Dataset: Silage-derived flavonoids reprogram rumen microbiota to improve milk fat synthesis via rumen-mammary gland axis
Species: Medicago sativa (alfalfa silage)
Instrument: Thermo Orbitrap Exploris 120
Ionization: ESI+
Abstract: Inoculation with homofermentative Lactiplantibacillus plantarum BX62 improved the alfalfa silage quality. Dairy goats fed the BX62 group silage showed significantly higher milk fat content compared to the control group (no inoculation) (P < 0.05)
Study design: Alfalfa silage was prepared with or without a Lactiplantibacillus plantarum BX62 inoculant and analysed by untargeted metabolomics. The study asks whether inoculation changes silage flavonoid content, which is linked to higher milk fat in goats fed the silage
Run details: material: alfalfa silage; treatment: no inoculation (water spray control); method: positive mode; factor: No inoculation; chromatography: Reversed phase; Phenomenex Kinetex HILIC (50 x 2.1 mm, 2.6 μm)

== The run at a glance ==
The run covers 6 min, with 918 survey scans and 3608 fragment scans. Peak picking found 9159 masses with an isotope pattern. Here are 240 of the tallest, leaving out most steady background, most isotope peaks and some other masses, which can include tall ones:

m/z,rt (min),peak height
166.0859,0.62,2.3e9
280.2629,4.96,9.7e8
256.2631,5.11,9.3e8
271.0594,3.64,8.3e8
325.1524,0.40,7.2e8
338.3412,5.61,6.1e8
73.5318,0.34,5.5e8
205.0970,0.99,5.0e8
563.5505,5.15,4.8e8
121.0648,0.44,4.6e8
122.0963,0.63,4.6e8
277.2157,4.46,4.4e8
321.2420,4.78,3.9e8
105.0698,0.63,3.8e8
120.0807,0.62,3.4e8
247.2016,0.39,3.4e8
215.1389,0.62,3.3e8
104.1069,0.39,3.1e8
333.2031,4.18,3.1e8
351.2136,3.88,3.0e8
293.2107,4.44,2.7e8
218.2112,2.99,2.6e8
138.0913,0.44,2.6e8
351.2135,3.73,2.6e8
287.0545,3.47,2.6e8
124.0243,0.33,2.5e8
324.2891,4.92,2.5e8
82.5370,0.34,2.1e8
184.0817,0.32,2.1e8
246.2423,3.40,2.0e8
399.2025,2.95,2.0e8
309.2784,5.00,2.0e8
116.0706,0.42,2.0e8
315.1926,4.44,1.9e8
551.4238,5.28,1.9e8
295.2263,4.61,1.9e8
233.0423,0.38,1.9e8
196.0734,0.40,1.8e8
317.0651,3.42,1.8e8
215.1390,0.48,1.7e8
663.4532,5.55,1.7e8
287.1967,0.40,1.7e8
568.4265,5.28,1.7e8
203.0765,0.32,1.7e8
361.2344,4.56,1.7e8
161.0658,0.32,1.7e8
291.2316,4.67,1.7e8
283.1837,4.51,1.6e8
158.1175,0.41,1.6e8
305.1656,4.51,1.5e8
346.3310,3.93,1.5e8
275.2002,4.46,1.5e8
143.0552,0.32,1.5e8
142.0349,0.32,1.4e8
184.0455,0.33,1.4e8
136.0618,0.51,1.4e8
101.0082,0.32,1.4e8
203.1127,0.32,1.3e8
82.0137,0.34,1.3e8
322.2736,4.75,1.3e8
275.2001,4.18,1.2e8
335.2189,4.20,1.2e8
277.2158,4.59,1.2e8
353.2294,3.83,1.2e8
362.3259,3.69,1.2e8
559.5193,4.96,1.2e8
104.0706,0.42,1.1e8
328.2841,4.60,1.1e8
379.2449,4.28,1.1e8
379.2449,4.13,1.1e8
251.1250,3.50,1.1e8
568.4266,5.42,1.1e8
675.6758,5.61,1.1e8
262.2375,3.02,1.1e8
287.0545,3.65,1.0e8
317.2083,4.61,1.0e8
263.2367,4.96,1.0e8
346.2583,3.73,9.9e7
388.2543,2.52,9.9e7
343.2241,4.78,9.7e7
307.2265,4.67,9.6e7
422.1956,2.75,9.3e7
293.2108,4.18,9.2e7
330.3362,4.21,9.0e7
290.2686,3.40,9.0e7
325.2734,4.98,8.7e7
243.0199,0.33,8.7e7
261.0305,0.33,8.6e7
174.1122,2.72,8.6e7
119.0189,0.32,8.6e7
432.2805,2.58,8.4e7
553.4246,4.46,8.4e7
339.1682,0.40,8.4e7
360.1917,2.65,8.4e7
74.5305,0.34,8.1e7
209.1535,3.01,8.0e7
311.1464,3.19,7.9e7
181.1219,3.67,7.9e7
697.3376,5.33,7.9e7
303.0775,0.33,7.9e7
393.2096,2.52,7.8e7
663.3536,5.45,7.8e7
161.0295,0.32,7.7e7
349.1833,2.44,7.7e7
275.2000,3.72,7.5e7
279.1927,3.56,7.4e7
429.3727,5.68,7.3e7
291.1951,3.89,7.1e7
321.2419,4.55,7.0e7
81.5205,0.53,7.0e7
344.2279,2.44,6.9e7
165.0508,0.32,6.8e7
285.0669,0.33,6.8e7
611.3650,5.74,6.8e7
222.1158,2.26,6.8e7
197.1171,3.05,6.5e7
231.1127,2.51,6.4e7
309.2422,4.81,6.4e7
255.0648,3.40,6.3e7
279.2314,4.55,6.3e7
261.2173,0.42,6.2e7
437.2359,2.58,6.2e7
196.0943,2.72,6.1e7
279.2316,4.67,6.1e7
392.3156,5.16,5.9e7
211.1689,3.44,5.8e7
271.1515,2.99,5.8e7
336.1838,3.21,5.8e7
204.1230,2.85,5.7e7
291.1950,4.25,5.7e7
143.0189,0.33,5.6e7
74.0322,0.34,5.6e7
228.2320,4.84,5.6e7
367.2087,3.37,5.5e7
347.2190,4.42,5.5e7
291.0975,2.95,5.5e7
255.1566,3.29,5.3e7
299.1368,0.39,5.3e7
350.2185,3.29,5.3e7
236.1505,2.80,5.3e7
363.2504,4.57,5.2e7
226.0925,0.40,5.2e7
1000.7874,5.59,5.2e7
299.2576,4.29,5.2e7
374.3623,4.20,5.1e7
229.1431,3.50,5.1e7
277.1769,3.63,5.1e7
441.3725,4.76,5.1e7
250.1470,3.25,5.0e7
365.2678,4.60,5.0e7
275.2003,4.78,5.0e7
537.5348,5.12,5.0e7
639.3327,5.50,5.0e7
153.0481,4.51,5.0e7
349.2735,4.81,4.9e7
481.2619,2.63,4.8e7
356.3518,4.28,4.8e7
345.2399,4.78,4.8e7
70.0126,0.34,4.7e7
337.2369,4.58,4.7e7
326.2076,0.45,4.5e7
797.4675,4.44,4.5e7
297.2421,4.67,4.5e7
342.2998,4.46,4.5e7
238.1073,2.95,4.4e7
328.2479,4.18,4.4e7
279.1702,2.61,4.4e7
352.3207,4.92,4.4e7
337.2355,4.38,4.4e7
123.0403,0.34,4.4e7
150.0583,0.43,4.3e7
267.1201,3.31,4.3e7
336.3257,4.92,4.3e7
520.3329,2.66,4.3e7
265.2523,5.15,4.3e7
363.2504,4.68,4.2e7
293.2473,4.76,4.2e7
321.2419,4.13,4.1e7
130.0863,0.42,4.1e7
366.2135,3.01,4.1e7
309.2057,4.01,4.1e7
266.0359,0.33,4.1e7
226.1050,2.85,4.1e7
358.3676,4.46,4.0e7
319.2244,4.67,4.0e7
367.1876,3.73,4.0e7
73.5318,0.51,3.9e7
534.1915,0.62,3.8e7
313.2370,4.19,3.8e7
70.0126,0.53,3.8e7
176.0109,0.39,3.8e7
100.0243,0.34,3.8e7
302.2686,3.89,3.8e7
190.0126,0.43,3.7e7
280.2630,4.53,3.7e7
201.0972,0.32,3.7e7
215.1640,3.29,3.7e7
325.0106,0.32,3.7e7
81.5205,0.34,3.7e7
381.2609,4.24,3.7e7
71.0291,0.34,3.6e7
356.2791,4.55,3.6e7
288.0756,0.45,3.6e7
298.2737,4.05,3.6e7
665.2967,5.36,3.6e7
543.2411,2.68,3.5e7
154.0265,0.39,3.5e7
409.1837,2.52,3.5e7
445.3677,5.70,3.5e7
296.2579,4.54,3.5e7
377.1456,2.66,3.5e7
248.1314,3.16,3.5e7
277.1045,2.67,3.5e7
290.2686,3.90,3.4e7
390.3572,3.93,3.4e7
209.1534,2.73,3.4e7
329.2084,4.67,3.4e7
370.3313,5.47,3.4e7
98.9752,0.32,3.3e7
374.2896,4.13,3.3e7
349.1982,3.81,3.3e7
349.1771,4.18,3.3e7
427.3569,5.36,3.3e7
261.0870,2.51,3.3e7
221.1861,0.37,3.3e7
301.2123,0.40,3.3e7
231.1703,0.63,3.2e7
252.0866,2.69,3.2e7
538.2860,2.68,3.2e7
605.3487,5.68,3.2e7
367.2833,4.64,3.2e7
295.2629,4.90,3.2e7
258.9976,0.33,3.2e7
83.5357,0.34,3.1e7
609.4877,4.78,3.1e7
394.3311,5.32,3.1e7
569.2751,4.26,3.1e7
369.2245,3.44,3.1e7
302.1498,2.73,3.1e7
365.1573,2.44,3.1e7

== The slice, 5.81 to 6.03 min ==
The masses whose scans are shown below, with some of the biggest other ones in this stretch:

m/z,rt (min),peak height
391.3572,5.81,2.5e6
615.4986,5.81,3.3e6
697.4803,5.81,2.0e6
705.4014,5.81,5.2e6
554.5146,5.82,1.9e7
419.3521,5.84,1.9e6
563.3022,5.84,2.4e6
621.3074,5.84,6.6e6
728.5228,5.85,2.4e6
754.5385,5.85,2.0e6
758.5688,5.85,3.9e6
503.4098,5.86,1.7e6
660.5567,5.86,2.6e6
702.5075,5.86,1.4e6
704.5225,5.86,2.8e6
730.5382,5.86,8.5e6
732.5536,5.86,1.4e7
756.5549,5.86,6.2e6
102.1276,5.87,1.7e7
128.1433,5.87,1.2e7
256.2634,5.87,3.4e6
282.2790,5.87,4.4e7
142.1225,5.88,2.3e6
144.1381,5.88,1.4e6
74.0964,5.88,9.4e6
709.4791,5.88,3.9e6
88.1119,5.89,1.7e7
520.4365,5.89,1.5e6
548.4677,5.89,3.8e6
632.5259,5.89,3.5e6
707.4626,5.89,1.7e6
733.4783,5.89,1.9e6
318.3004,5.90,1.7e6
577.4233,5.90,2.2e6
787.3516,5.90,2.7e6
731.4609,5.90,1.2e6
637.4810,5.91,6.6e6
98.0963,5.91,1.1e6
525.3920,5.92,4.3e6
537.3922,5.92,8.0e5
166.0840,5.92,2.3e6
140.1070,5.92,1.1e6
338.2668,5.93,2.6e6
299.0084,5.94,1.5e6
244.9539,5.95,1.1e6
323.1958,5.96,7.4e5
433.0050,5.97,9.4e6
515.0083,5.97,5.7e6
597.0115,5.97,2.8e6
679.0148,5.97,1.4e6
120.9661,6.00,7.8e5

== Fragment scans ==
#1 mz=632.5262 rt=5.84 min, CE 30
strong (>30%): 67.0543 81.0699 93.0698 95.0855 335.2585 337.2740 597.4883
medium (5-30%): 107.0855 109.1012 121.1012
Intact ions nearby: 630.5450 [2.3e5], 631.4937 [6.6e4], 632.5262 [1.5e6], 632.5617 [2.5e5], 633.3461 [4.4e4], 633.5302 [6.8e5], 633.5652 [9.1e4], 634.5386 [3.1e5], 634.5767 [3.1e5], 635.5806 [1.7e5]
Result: The fragments point to diacylglycerol: DG 18:2_18:3, C39H66O5, [M+NH4]+. Double-bond positions are not determined.
Peak assignments:
67.0543 = C5H7+
81.0699 = C6H9+
93.0698 = C7H9+
95.0855 = C7H11+
107.0855 = C8H11+
109.1012 = C8H13+
121.1012 = C9H13+
335.2585 = C21H35O3+
337.2740 = C21H37O3+
597.4883 = C39H65O4+ (loss of H2O + NH3)

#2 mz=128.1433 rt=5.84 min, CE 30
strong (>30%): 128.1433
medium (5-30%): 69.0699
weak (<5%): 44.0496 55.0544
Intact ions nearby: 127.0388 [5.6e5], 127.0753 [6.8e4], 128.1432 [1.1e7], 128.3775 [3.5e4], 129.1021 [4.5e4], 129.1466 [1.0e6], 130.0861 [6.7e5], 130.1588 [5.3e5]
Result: Ion formula C8H18N+; adduct and structure open. Confidence 1.00.
Peak assignments:
44.0496 = C2H6N+ (loss of C6H12)
55.0544 = C4H7+ (loss of C4H11N)
69.0699 = C5H9+ (loss of C3H9N)
128.1433 = C8H18N+ (precursor)

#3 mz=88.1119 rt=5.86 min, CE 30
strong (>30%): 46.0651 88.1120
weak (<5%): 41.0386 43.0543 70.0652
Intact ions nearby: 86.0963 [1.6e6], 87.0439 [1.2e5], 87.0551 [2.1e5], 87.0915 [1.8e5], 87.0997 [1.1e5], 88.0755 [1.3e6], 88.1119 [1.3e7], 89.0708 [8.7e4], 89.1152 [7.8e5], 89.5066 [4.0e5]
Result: Tentative composition C5H14N+. Confidence 0.89. Class: Organonitrogen compounds.
Peak assignments:
41.0386 = C3H5+
43.0543 = C3H7+ (loss of C2H7N)
46.0651 = C2H8N+ (loss of C3H6)
88.1120 = C5H14N+ (precursor)

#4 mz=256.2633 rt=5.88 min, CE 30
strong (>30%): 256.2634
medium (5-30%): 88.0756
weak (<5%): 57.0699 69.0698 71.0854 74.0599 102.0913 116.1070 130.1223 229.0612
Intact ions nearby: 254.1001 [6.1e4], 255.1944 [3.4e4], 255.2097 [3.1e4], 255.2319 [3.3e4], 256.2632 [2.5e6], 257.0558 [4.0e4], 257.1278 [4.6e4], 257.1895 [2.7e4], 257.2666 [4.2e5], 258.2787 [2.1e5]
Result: [M+H]+, C16H33NO, CCCCCCCCCCCCCCCC(N)=O, Palmitamide [level 2] The spectrum does not place double bonds or branches.
Peak assignments:
57.0699 = C4H9+
69.0698 = C5H9+
71.0854 = C5H11+
74.0599 = C3H8NO+
88.0756 = C4H10NO+
102.0913 = C5H12NO+
116.1070 = C6H14NO+
130.1223 = C7H16NO+
256.2634 = C16H34NO+ (precursor)

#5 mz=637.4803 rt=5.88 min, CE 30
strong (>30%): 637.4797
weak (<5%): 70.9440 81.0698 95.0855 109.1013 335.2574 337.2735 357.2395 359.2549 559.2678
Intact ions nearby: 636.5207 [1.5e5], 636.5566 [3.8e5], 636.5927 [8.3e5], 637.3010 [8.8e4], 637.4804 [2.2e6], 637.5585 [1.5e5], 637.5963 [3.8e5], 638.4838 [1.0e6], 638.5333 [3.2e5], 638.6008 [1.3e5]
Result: Elutes with scan 1, and the two masses fit one molecule, C39H66O5, as [M+NH4]+ there and [M+Na]+ here. So this ion is probably C39H66NaO5+.
Peak assignments:
81.0698 = C6H9+
95.0855 = C7H11+
109.1013 = C8H13+
335.2574 = C21H35O3+
337.2735 = C21H37O3+
357.2395 = C21H34NaO3+
359.2549 = C21H36NaO3+
637.4797 = C39H66NaO5+ (precursor)

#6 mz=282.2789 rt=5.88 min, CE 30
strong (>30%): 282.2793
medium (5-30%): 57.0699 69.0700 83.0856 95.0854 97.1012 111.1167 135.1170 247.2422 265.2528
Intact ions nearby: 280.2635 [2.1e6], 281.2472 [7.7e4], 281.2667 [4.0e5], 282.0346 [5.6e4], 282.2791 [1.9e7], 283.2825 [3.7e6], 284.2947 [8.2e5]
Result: Ion formula C18H36NO+; adduct and structure open. Confidence 1.00.
Peak assignments:
57.0699 = C4H9+
69.0700 = C5H9+
83.0856 = C6H11+
95.0854 = C7H11+
97.1012 = C7H13+
111.1167 = C8H15+
135.1170 = C10H15+
247.2422 = C18H31+ (loss of H2O + NH3)
265.2528 = C18H33O+ (loss of NH3)
282.2793 = C18H36NO+ (precursor)

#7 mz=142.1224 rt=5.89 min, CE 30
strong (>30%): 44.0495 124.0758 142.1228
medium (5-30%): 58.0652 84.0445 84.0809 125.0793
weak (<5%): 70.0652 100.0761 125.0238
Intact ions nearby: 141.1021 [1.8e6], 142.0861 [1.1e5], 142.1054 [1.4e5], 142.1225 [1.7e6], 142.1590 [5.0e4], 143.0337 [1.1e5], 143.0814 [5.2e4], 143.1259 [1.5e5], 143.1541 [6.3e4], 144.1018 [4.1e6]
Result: C8H16NO+; most likely C8H15NO as [M+H]+. No structure assigned. Confidence 0.93.
Peak assignments:
44.0495 = C2H6N+ (loss of C6H10O)
58.0652 = C3H8N+ (loss of C5H8O)
84.0445 = C4H6NO+ (loss of C4H10)
84.0809 = C5H10N+ (loss of C3H6O)
100.0761 = C5H10NO+ (loss of C3H6)
142.1228 = C8H16NO+ (precursor)

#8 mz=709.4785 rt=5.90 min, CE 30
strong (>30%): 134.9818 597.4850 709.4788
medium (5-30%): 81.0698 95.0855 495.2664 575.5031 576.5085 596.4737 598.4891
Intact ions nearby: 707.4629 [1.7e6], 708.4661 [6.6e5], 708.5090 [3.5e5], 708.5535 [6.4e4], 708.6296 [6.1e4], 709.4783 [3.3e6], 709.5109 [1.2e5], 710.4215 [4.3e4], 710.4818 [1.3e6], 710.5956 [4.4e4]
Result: C38H71NaO8P+; most likely C38H71O8P as [M+Na]+. No structure assigned. Confidence 0.96.
Peak assignments:
81.0698 = C6H9+
95.0855 = C7H11+
134.9818 = CH5NaO4P+
709.4788 = C38H71NaO8P+ (precursor)

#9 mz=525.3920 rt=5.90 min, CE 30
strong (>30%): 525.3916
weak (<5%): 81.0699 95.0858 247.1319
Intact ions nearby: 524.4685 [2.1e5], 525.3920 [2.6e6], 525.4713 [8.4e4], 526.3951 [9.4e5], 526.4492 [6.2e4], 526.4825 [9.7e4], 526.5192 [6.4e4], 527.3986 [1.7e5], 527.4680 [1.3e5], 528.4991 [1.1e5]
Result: Ion formula C32H54NaO4+; adduct and structure open. This ion alone may not settle the call. Confidence 0.93.
Peak assignments:
81.0699 = C6H9+
95.0858 = C7H11+
247.1319 = C15H19O3+
525.3916 = C32H54NaO4+ (precursor)

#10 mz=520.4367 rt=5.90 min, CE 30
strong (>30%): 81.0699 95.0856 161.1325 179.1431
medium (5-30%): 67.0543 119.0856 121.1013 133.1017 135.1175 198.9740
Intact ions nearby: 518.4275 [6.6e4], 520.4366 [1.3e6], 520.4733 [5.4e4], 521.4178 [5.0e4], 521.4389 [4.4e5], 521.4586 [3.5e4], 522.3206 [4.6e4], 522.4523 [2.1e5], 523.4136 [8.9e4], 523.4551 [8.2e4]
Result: Tentative composition C32H58NO4+. Confidence 0.69.
Peak assignments:
67.0543 = C5H7+
81.0699 = C6H9+
95.0856 = C7H11+
119.0856 = C9H11+
121.1013 = C9H13+
133.1017 = C10H13+
135.1175 = C10H15+
161.1325 = C12H17+
179.1431 = C12H19O+

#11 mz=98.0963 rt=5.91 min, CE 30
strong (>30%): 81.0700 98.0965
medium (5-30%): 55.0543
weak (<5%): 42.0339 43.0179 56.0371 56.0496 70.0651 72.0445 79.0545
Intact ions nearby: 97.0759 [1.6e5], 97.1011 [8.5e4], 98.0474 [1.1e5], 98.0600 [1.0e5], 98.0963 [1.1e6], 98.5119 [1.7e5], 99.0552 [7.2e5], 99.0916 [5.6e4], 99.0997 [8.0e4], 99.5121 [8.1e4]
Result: Tentative composition C6H12N+. Confidence 0.87.
Peak assignments:
55.0543 = C4H7+ (loss of C2H5N)
56.0496 = C3H6N+ (loss of C3H6)
81.0700 = C6H9+ (loss of NH3)
98.0965 = C6H12N+ (precursor)

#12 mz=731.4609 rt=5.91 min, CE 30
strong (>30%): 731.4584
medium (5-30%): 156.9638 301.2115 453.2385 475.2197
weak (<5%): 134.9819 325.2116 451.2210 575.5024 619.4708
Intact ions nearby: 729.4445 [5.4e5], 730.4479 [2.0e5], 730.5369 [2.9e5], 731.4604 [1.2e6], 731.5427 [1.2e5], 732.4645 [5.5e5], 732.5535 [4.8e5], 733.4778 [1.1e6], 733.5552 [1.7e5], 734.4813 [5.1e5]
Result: Comes out with scan 8, and the two masses fit one molecule, C38H71O8P, as [M+Na]+ there and [M+2Na-H]+ here. Going by this scan only: Not annotated.

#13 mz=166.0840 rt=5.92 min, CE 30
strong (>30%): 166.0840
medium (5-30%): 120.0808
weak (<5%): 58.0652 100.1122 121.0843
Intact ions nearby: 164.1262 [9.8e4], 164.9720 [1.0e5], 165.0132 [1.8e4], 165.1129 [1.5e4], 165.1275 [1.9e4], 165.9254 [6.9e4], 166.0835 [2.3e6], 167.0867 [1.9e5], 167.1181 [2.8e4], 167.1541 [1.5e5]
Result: Ion formula C7H13NNaO2+; adduct and structure open. This ion alone may not settle the call.

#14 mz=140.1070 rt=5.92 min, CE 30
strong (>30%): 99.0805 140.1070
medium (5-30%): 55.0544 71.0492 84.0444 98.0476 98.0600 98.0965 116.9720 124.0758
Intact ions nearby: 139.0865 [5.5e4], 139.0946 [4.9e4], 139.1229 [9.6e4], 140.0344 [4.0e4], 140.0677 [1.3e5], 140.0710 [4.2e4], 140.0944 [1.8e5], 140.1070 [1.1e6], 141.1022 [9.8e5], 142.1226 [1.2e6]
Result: Ion formula C8H14NO+; adduct and structure open. Confidence 0.96.
Peak assignments:
55.0544 = C4H7+ (loss of C4H7NO)
71.0492 = C4H7O+ (loss of C4H7N)
84.0444 = C4H6NO+ (loss of C4H8)
98.0600 = C5H8NO+ (loss of C3H6)
98.0965 = C6H12N+ (loss of C2H2O)
99.0805 = C6H11O+ (loss of C2H3N)
124.0758 = C7H10NO+ (loss of CH4)
140.1070 = C8H14NO+ (precursor)

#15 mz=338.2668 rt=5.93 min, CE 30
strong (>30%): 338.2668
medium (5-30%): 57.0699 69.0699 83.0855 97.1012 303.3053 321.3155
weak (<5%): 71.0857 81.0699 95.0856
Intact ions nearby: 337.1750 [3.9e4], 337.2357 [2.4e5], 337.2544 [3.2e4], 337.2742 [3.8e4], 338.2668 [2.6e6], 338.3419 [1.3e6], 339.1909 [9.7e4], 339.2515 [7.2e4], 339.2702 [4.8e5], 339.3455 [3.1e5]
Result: Small ions: 97.1012 C7H13+, 95.0856 C7H11+, 83.0855 C6H11+, 81.0699 C6H9+, 71.0857 C5H11+, 69.0699 C5H9+, 57.0699 C4H9+.

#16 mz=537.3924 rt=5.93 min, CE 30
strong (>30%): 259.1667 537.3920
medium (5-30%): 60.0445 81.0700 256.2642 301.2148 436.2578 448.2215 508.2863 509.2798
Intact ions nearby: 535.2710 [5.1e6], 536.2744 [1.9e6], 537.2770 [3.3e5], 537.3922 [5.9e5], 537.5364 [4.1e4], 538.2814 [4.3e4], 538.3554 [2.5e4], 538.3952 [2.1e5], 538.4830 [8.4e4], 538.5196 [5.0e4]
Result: Small ions: 81.0700 C6H9+, 60.0445 C2H6NO+.

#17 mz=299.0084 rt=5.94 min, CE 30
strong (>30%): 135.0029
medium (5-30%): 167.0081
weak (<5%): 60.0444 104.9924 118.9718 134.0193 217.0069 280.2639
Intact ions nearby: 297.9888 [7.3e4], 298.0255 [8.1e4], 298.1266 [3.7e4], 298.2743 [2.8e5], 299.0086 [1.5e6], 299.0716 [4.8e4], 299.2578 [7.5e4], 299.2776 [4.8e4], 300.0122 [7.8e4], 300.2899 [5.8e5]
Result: Unassigned.

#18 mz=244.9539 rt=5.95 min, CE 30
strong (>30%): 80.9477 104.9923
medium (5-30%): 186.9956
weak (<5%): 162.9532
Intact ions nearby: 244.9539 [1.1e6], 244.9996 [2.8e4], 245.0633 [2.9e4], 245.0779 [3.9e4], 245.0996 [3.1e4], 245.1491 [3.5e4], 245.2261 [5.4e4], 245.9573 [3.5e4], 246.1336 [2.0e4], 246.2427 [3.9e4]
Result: Reads as inorganic or metal-containing ion. Confidence 0.80.

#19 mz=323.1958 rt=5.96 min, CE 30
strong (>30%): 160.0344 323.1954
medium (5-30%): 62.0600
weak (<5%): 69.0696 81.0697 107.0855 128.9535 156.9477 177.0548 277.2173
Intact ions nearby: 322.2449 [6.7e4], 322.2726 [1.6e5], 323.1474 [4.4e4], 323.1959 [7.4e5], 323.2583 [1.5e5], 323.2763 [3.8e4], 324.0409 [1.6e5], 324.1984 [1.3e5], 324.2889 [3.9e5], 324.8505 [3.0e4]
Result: Small ions: 107.0855 C8H11+, 81.0697 C6H9+, 69.0696 C5H9+, 62.0600 C2H8NO+.

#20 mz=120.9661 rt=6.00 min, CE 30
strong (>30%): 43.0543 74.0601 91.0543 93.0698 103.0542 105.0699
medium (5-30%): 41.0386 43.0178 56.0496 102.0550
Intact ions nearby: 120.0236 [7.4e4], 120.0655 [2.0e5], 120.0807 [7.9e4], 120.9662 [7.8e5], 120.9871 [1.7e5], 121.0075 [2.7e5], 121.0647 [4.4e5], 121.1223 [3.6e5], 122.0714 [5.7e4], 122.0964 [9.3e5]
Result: Not annotated. The spectrum may be mixed.

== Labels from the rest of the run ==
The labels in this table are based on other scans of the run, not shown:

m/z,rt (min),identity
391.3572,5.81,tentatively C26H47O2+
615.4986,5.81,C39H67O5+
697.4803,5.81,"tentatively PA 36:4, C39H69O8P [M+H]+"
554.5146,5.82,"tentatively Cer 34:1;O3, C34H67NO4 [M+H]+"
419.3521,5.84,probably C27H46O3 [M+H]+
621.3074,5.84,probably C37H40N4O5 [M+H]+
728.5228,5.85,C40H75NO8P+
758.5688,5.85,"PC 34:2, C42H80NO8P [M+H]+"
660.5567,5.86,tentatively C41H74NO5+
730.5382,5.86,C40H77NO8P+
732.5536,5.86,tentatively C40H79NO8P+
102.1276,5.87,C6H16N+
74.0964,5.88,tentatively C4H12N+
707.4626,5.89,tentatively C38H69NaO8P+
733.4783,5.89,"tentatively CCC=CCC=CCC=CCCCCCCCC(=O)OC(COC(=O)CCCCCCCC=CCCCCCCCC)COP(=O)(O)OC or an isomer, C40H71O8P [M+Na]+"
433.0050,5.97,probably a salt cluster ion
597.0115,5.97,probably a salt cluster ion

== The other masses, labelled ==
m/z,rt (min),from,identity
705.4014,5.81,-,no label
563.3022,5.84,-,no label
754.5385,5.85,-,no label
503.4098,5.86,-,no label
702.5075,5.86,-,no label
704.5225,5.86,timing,probably [M+NH4]+ of the molecule that gives 709.4791 (C38H71O8P)
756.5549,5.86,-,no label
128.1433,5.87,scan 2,C8H18N+
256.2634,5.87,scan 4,"putatively Palmitamide or an isomer, C16H33NO [M+H]+, usually a lab contaminant"
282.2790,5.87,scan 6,C18H36NO+
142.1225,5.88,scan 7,probably C8H15NO [M+H]+
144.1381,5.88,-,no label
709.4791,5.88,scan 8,probably C38H71O8P [M+Na]+
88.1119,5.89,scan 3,tentatively C5H14N+
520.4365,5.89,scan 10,tentatively C32H58NO4+
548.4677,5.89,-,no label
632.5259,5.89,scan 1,"DG 18:2_18:3, C39H66O5 [M+NH4]+"
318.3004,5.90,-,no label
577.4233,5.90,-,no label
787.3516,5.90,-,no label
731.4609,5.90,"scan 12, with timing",probably [M+2Na-H]+ of the molecule that gives 709.4791 (C38H71O8P)
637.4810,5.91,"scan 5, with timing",probably [M+Na]+ of the molecule that gives 632.5259 (DG 18:2_18:3)
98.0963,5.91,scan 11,tentatively C6H12N+
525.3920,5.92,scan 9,probably C32H54NaO4+
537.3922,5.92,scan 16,no label
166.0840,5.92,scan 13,probably C7H13NNaO2+
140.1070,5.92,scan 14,C8H14NO+
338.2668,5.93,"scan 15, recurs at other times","no label (perhaps background, or a peak's tail)"
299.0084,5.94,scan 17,no label
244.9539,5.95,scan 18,probably an inorganic or metal-containing ion
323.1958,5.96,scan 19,no label
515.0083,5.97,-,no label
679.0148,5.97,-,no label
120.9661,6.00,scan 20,no label

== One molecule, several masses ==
- At 5.88 min, 3 masses probably come from one molecule, C38H71O8P: 709.4791 [M+Na]+, 704.5225 [M+NH4]+ and 731.4609 [M+2Na-H]+.
- At 5.89 min, 2 masses probably come from one molecule, DG 18:2_18:3 (C39H66O5): 632.5259 [M+NH4]+ and 637.4810 [M+Na]+.